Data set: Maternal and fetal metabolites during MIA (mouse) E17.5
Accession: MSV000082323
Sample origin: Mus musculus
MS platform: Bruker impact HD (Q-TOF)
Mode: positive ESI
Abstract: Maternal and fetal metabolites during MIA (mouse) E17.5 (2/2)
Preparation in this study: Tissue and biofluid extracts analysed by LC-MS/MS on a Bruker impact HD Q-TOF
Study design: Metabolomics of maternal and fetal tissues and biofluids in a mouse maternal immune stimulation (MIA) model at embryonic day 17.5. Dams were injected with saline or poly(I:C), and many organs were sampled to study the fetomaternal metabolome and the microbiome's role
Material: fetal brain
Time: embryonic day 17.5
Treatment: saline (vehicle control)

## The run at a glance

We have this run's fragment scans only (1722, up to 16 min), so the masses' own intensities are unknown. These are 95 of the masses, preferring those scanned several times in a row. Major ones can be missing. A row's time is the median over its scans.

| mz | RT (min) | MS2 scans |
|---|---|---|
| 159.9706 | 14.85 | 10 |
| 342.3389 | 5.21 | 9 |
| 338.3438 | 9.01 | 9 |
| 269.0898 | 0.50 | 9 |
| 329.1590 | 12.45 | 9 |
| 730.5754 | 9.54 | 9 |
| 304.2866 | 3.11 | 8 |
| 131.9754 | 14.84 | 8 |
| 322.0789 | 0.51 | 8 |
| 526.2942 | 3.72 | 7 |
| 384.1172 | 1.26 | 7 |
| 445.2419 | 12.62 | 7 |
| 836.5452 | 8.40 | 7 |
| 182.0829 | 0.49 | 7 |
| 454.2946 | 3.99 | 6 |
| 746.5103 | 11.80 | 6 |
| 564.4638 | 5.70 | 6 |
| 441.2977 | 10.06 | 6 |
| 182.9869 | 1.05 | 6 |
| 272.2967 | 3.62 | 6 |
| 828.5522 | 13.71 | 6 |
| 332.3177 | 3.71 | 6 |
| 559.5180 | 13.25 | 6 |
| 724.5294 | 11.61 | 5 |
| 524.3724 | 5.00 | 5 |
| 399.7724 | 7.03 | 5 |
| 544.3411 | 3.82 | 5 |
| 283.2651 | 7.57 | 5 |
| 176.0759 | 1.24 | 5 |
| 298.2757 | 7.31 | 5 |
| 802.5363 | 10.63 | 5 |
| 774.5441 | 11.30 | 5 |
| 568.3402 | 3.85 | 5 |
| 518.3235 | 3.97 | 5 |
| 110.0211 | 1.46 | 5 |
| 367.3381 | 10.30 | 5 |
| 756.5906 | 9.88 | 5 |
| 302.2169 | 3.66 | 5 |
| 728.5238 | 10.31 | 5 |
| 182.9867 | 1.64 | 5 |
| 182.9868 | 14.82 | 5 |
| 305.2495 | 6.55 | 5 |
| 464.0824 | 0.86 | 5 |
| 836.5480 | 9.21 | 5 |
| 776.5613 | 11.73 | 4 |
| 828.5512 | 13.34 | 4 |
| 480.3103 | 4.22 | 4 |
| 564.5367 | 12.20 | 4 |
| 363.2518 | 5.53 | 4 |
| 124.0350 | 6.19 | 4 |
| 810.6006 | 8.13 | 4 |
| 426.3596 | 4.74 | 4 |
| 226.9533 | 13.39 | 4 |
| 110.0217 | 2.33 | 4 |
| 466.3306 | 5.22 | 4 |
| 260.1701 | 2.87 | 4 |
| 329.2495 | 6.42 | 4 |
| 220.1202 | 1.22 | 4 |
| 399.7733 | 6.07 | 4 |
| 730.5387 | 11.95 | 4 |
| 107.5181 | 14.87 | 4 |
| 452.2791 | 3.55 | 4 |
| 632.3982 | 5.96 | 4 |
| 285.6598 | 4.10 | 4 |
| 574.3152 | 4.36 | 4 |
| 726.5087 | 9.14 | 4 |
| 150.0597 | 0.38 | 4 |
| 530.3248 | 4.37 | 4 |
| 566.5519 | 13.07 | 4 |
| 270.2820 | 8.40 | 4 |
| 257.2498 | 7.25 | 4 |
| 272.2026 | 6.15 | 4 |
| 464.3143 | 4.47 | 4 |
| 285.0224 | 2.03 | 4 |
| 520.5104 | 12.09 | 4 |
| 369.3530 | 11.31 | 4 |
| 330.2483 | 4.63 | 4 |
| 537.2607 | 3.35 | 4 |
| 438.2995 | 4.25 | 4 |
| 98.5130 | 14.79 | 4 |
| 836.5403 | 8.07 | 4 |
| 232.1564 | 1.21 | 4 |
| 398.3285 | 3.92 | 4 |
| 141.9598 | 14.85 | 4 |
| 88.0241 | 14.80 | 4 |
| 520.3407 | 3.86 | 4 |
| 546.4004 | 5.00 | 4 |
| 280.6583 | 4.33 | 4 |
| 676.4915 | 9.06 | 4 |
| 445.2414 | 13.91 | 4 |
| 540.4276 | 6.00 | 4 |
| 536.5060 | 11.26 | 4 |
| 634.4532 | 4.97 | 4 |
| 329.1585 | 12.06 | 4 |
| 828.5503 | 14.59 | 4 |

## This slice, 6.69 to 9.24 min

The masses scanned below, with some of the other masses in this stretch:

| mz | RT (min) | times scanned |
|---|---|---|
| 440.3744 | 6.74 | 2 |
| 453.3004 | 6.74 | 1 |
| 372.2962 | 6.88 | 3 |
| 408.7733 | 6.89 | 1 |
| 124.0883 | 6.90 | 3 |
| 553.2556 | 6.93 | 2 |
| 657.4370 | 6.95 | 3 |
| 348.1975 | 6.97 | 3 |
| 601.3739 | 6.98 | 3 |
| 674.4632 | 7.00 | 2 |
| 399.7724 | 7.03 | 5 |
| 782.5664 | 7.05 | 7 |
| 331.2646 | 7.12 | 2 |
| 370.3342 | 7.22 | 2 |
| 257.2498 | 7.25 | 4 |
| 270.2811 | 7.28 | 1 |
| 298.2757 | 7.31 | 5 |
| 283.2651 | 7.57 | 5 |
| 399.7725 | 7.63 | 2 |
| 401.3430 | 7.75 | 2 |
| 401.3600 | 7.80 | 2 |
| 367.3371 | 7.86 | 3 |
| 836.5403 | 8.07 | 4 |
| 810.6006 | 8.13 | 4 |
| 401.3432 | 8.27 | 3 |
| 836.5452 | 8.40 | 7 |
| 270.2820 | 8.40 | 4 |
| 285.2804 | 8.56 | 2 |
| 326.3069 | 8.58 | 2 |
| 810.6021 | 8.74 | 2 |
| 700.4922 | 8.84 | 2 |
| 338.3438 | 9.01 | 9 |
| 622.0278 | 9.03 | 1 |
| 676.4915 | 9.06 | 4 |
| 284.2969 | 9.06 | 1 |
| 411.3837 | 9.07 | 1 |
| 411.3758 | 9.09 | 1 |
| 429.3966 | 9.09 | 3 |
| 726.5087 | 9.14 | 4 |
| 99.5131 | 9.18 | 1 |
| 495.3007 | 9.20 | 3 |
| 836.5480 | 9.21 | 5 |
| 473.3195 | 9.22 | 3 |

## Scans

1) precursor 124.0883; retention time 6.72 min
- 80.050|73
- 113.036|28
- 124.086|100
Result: Best ion formula, uncertain: C6H10N3+. This scan alone may not settle the call. (p = 0.77).
Peaks: 124.086 precursor; 80.050 C5H6N+ (CH4N2 lost)

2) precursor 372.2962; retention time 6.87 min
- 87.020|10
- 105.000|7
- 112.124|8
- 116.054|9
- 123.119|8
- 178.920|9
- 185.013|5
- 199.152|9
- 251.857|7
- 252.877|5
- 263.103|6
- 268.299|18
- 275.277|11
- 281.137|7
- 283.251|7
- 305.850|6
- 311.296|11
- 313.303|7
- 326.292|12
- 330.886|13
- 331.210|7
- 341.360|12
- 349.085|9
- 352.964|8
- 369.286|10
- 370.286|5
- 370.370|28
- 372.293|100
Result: Best ion formula, uncertain: C21H42NO2S+. This scan alone may not settle the call.

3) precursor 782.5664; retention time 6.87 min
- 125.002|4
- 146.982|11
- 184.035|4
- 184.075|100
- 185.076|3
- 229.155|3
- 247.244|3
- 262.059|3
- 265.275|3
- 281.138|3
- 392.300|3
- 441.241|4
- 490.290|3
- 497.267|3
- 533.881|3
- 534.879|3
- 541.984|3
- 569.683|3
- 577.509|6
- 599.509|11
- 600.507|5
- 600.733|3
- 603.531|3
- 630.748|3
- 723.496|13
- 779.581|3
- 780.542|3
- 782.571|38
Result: A weak lead: PC 36:4, C44H80NO8P, [M+H]+. This scan alone may not settle the call. (p = 0.58).
Peaks: 782.571 precursor; 723.496 C41H72O8P+ (C3H9N lost); 600.507 C38H66NO4+ (C6H15O4P lost); 599.509 C39H67O4+ (C5H14NO4P lost); 184.075 C5H15NO4P+; 125.002 C2H6O4P+

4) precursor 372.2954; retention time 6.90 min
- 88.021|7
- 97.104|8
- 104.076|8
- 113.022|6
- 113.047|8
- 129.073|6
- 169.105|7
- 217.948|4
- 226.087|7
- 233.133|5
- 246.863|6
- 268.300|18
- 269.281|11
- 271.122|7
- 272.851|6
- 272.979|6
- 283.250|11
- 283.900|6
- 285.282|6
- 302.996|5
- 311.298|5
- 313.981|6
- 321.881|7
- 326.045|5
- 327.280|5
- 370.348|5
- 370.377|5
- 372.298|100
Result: Best ion formula, uncertain: C21H42NO2S+. This scan alone may not settle the call.

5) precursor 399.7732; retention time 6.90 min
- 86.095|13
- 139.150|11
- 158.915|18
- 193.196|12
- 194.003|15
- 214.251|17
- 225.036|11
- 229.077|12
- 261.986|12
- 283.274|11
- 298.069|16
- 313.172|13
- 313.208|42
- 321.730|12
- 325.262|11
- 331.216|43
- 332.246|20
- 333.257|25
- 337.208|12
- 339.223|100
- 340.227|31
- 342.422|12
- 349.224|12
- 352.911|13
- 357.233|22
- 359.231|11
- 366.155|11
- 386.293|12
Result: Precursor loses C6H6 to 321.730. Fragments with one fitting formula: 139.150 C10H19+. No confident formula. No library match.

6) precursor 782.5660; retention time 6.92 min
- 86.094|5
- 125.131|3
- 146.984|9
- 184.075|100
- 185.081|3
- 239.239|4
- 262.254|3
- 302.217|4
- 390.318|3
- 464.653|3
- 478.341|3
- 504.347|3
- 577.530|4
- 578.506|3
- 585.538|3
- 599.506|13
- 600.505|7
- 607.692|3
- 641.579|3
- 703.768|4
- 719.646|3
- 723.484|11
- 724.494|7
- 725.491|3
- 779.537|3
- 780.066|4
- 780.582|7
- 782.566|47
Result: Best ion formula, uncertain: C42H82NNaO8P+. (p = 0.80).
Peaks: 782.566 precursor; 724.494 C38H72NNaO8P+ (C4H10 lost); 600.505 C36H67NNaO4+ (C6H15O4P lost); 239.239 C16H31O+; 146.984 C2H5NaO4P+

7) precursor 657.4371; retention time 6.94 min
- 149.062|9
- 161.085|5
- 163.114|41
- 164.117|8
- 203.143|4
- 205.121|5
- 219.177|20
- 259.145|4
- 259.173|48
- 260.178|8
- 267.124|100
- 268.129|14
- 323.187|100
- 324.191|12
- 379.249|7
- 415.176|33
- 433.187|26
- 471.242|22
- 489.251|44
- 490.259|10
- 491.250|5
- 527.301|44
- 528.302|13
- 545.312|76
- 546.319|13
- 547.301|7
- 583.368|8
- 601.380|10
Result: Tentatively CC(C)(C)c1cc(CCC(=O)OCC(CO)(CO)COC(=O)CCc2cc(C(C)(C)C)c(O)c(C(C)(C)C)c2)cc(C(C)(C)C)c1O or a related isomer (C39H60O8, [M+H]+). (p = 0.52).
Peaks: 601.380 C35H53O8+ (C4H8 lost); 583.368 C35H51O7+ (C4H10O lost); 545.312 C31H45O8+ (C8H16 lost); 527.301 C31H43O7+ (C8H18O lost); 489.251 C27H37O8+ (C12H24 lost); 471.242 C27H35O7+ (C12H26O lost); 433.187 C23H29O8+; 415.176 C23H27O7+; 379.249 C22H35O5+; 323.187 C18H27O5+; 267.124 C14H19O5+; 259.173 C17H23O2+; 219.177 C15H23O+; 163.114 C11H15O+; 149.062 C9H9O2+
Structure candidates for C39H60O8 [M+H]+, most likely first: CC(C)(C)c1cc(CCC(=O)OCC(CO)(CO)COC(=O)CCc2cc(C(C)(C)C)c(O)c(C(C)(C)C)c2)cc(C(C)(C)C)c1O, p=0.36; CC(C)(C)c1cc(CCC(=O)OCC(C)(COC(=O)CCc2cc(C(C)(C)C)c(O)c(C(C)(C)C)c2)C(O)O)cc(C(C)(C)C)c1O, p=0.04; other, p=0.60

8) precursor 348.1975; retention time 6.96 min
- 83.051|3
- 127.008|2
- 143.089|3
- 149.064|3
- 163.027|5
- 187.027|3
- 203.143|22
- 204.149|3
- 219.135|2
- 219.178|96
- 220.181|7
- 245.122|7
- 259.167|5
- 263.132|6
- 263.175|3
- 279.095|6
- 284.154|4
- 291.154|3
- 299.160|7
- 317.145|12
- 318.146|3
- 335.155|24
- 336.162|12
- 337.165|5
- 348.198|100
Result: Best ion formula, uncertain: C18H31NNaO2S+. This ion alone may not settle the call. (p = 0.51).
Peaks: 348.198 precursor; 259.167 C15H24NaO2+ (C3H7NS lost)

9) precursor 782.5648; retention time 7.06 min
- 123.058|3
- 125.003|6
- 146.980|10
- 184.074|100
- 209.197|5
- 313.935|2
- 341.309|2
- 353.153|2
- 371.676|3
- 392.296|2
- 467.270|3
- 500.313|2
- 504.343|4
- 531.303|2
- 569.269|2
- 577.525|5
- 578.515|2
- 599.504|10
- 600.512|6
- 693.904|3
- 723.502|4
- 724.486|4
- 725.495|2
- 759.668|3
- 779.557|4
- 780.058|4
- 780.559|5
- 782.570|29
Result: No confident formula. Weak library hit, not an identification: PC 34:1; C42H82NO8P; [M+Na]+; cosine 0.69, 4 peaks.

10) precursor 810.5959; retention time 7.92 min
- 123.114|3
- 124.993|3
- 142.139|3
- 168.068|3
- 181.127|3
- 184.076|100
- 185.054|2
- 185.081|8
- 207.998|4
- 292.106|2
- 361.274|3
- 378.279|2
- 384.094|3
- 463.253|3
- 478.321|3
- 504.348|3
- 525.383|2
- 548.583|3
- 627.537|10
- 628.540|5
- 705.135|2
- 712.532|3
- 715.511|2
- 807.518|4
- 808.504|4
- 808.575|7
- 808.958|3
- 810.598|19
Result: A weak lead: PC 38:4, C46H84NO8P, [M+H]+. (p = 0.58)

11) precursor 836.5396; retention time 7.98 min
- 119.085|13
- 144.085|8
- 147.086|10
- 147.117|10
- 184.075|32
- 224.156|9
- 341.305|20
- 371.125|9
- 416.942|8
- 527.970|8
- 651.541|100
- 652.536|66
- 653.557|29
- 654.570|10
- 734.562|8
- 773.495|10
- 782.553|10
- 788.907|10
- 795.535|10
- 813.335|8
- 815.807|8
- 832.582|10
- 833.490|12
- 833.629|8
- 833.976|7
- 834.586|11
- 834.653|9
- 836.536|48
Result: A weak lead: PS 40:6, C46H78NO10P, [M+H]+. (p = 0.58).
Peaks: 653.557 C43H73O4+ (C3H6NO6P lost); 341.305 C21H41O3+; 184.075 C5H15NO4P+; 147.117 C11H15+

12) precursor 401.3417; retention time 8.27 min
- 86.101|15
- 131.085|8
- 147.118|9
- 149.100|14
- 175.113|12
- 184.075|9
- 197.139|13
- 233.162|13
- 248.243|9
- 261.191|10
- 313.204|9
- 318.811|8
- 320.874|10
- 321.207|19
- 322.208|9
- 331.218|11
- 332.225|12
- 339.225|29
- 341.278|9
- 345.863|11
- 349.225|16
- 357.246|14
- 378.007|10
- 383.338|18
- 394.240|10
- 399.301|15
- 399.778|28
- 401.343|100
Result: Best ion formula, uncertain: C27H45O2+. Some main peaks are unassigned, so the spectrum may be mixed.

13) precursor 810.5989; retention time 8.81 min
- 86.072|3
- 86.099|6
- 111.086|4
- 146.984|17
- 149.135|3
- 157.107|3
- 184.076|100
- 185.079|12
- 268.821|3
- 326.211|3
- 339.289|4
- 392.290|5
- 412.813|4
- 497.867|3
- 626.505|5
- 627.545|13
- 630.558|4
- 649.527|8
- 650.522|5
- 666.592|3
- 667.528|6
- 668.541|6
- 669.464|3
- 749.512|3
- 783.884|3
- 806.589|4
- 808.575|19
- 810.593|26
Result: Ion C46H85NO8P+, likely [M+H]+ of C46H84NO8P; structure open. (p = 0.82).
Peaks: 668.541 C39H75NO5P+ (C7H10O3 lost); 650.522 C35H73NO7P+ (C11H12O lost); 627.545 C41H71O4+ (C5H14NO4P lost); 339.289 C21H39O3+; 146.984 C4H4O4P+; 86.099 C5H12N+

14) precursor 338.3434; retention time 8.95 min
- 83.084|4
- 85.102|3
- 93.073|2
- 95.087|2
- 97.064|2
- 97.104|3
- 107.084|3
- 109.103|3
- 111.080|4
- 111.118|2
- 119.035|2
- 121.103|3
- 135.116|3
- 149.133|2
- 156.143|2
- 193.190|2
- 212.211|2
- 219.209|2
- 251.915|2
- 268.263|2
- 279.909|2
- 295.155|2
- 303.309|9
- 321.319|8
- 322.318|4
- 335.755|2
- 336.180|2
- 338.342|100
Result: Composition C22H44NO+; not identified further.

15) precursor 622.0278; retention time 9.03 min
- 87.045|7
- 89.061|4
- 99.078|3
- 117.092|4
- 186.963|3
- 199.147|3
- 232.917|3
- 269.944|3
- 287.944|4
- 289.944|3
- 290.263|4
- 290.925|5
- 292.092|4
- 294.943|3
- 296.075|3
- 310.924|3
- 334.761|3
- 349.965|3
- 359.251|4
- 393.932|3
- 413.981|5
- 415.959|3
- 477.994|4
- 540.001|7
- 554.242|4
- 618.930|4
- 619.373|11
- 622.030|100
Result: Fragments with one fitting formula: 89.061 C4H9O2+, 87.045 C4H7O2+. No confident formula. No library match.

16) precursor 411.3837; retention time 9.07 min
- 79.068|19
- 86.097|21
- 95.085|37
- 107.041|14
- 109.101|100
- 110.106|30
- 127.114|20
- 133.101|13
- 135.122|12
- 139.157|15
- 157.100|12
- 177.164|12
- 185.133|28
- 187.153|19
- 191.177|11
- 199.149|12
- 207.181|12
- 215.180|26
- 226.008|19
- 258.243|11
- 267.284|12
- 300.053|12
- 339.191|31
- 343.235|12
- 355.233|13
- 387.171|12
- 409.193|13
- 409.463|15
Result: Fragments with one fitting formula: 86.097 C5H12N+. No confident formula. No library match.

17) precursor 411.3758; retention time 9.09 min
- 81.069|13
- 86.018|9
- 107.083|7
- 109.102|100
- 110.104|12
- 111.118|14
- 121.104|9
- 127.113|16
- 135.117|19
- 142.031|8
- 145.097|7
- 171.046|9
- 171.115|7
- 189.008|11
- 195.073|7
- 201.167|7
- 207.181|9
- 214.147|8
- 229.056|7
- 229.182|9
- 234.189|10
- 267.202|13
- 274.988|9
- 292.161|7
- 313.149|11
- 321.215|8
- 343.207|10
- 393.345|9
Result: Fragments with one fitting formula: 145.097 C6H13N2O2+, 111.118 C8H15+. Formula candidates: C28H47N2+, score 0.17. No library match.

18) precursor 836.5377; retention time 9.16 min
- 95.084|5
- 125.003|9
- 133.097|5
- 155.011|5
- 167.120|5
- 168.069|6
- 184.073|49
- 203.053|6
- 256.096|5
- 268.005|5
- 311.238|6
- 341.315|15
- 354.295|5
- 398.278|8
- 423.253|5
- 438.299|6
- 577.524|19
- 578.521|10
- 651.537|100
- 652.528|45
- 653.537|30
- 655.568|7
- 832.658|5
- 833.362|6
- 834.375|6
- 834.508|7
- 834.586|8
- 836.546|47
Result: Best ion formula, uncertain: C46H79NO10P+. This scan alone may not settle the call. (p = 0.69).
Peaks: 836.546 precursor; 578.521 C36H68NO4+; 577.524 C37H69O4+; 268.005 C10H7NO6P+; 256.096 C8H19NO6P+; 184.073 C5H15NO4P+; 155.011 C3H8O5P+

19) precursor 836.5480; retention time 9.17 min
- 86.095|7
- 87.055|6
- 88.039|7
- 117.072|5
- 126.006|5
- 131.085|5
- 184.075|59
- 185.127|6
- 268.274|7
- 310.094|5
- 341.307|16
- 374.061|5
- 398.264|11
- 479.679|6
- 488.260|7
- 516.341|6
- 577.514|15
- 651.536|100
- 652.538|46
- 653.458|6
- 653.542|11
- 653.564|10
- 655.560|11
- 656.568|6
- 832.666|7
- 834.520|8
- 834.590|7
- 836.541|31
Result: Best ion formula, uncertain: C46H79NO10P+. (p = 0.80). Class: Glycerophospholipids.
Peaks: 656.568 C42H74NO4+ (C4H5O6P lost); 488.260 C27H39NO5P+; 341.307 C21H41O3+; 184.075 C5H15NO4P+; 131.085 C10H11+; 126.006 CH4NO6+; 117.072 C9H9+; 88.039 C3H6NO2+

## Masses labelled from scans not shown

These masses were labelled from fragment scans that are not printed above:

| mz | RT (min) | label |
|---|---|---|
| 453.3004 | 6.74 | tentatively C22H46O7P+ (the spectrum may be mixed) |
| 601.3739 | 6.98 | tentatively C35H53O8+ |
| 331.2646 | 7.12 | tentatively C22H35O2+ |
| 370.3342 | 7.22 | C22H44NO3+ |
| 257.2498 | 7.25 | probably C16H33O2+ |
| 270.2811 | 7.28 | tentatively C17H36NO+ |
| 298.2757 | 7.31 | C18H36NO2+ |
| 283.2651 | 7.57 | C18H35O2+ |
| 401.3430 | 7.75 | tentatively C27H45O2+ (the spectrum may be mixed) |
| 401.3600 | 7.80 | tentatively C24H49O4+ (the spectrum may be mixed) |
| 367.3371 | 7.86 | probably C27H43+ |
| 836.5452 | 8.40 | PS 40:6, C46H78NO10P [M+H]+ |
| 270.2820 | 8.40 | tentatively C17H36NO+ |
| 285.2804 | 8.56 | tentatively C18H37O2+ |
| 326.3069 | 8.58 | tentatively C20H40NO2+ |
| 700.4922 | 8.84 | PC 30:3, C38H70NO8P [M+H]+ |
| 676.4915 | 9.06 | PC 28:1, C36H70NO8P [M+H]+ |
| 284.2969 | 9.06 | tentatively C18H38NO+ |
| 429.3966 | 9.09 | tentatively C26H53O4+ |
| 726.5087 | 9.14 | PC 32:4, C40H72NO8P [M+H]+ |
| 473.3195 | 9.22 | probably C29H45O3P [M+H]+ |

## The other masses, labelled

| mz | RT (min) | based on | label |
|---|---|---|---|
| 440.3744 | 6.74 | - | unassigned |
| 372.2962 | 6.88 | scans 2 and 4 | tentatively C21H42NO2S+ |
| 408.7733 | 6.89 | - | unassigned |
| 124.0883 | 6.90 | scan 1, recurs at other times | tentatively C6H10N3+ (perhaps background, or a peak's tail) |
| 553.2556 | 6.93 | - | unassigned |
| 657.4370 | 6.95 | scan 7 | tentatively CC(C)(C)c1cc(CCC(=O)OCC(CO)(CO)COC(=O)CCc2cc(C(C)(C)C)c(O)c(C(C)(C)C)c2)cc(C(C)(C)C)c1O or an isomer, C39H60O8 [M+H]+, usually a lab contaminant |
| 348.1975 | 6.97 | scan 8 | tentatively C18H31NNaO2S+ |
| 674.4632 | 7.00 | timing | probably [M+NH4]+ of the molecule that gives 657.4370 (C39H60O8), usually a lab contaminant |
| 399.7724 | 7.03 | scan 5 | unassigned |
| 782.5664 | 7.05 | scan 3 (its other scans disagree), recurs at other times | tentatively PC 36:4, C44H80NO8P [M+H]+ (perhaps background, or a peak's tail) |
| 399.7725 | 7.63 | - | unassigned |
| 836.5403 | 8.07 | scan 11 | tentatively PS 40:6, C46H78NO10P [M+H]+ |
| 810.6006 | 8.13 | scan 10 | tentatively PC 38:4, C46H84NO8P [M+H]+ |
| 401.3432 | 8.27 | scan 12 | tentatively C27H45O2+ (the spectrum may be mixed) |
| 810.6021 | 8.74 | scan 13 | probably C46H84NO8P [M+H]+ |
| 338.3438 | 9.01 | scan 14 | probably C22H44NO+ |
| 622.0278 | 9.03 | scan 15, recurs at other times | unassigned (perhaps background, or a peak's tail) |
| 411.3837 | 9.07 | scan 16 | unassigned |
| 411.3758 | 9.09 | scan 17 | unassigned |
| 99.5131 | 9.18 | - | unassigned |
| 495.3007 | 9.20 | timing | probably [M+Na]+ of the molecule that gives 473.3195 (C29H45O3P) |
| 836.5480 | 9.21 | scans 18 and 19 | tentatively C46H79NO10P+ |

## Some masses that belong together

- At 6.95 min, 2 masses probably come from one molecule, tentatively CC(C)(C)c1cc(CCC(=O)OCC(CO)(CO)COC(=O)CCc2cc(C(C)(C)C)c(O)c(C(C)(C)C)c2)cc(C(C)(C)C)c1O or an isomer (C39H60O8), usually a lab contaminant: 657.4370 [M+H]+ and 674.4632 [M+NH4]+.
- At 9.22 min, 2 masses probably come from one molecule, C29H45O3P: 473.3195 [M+H]+ and 495.3007 [M+Na]+.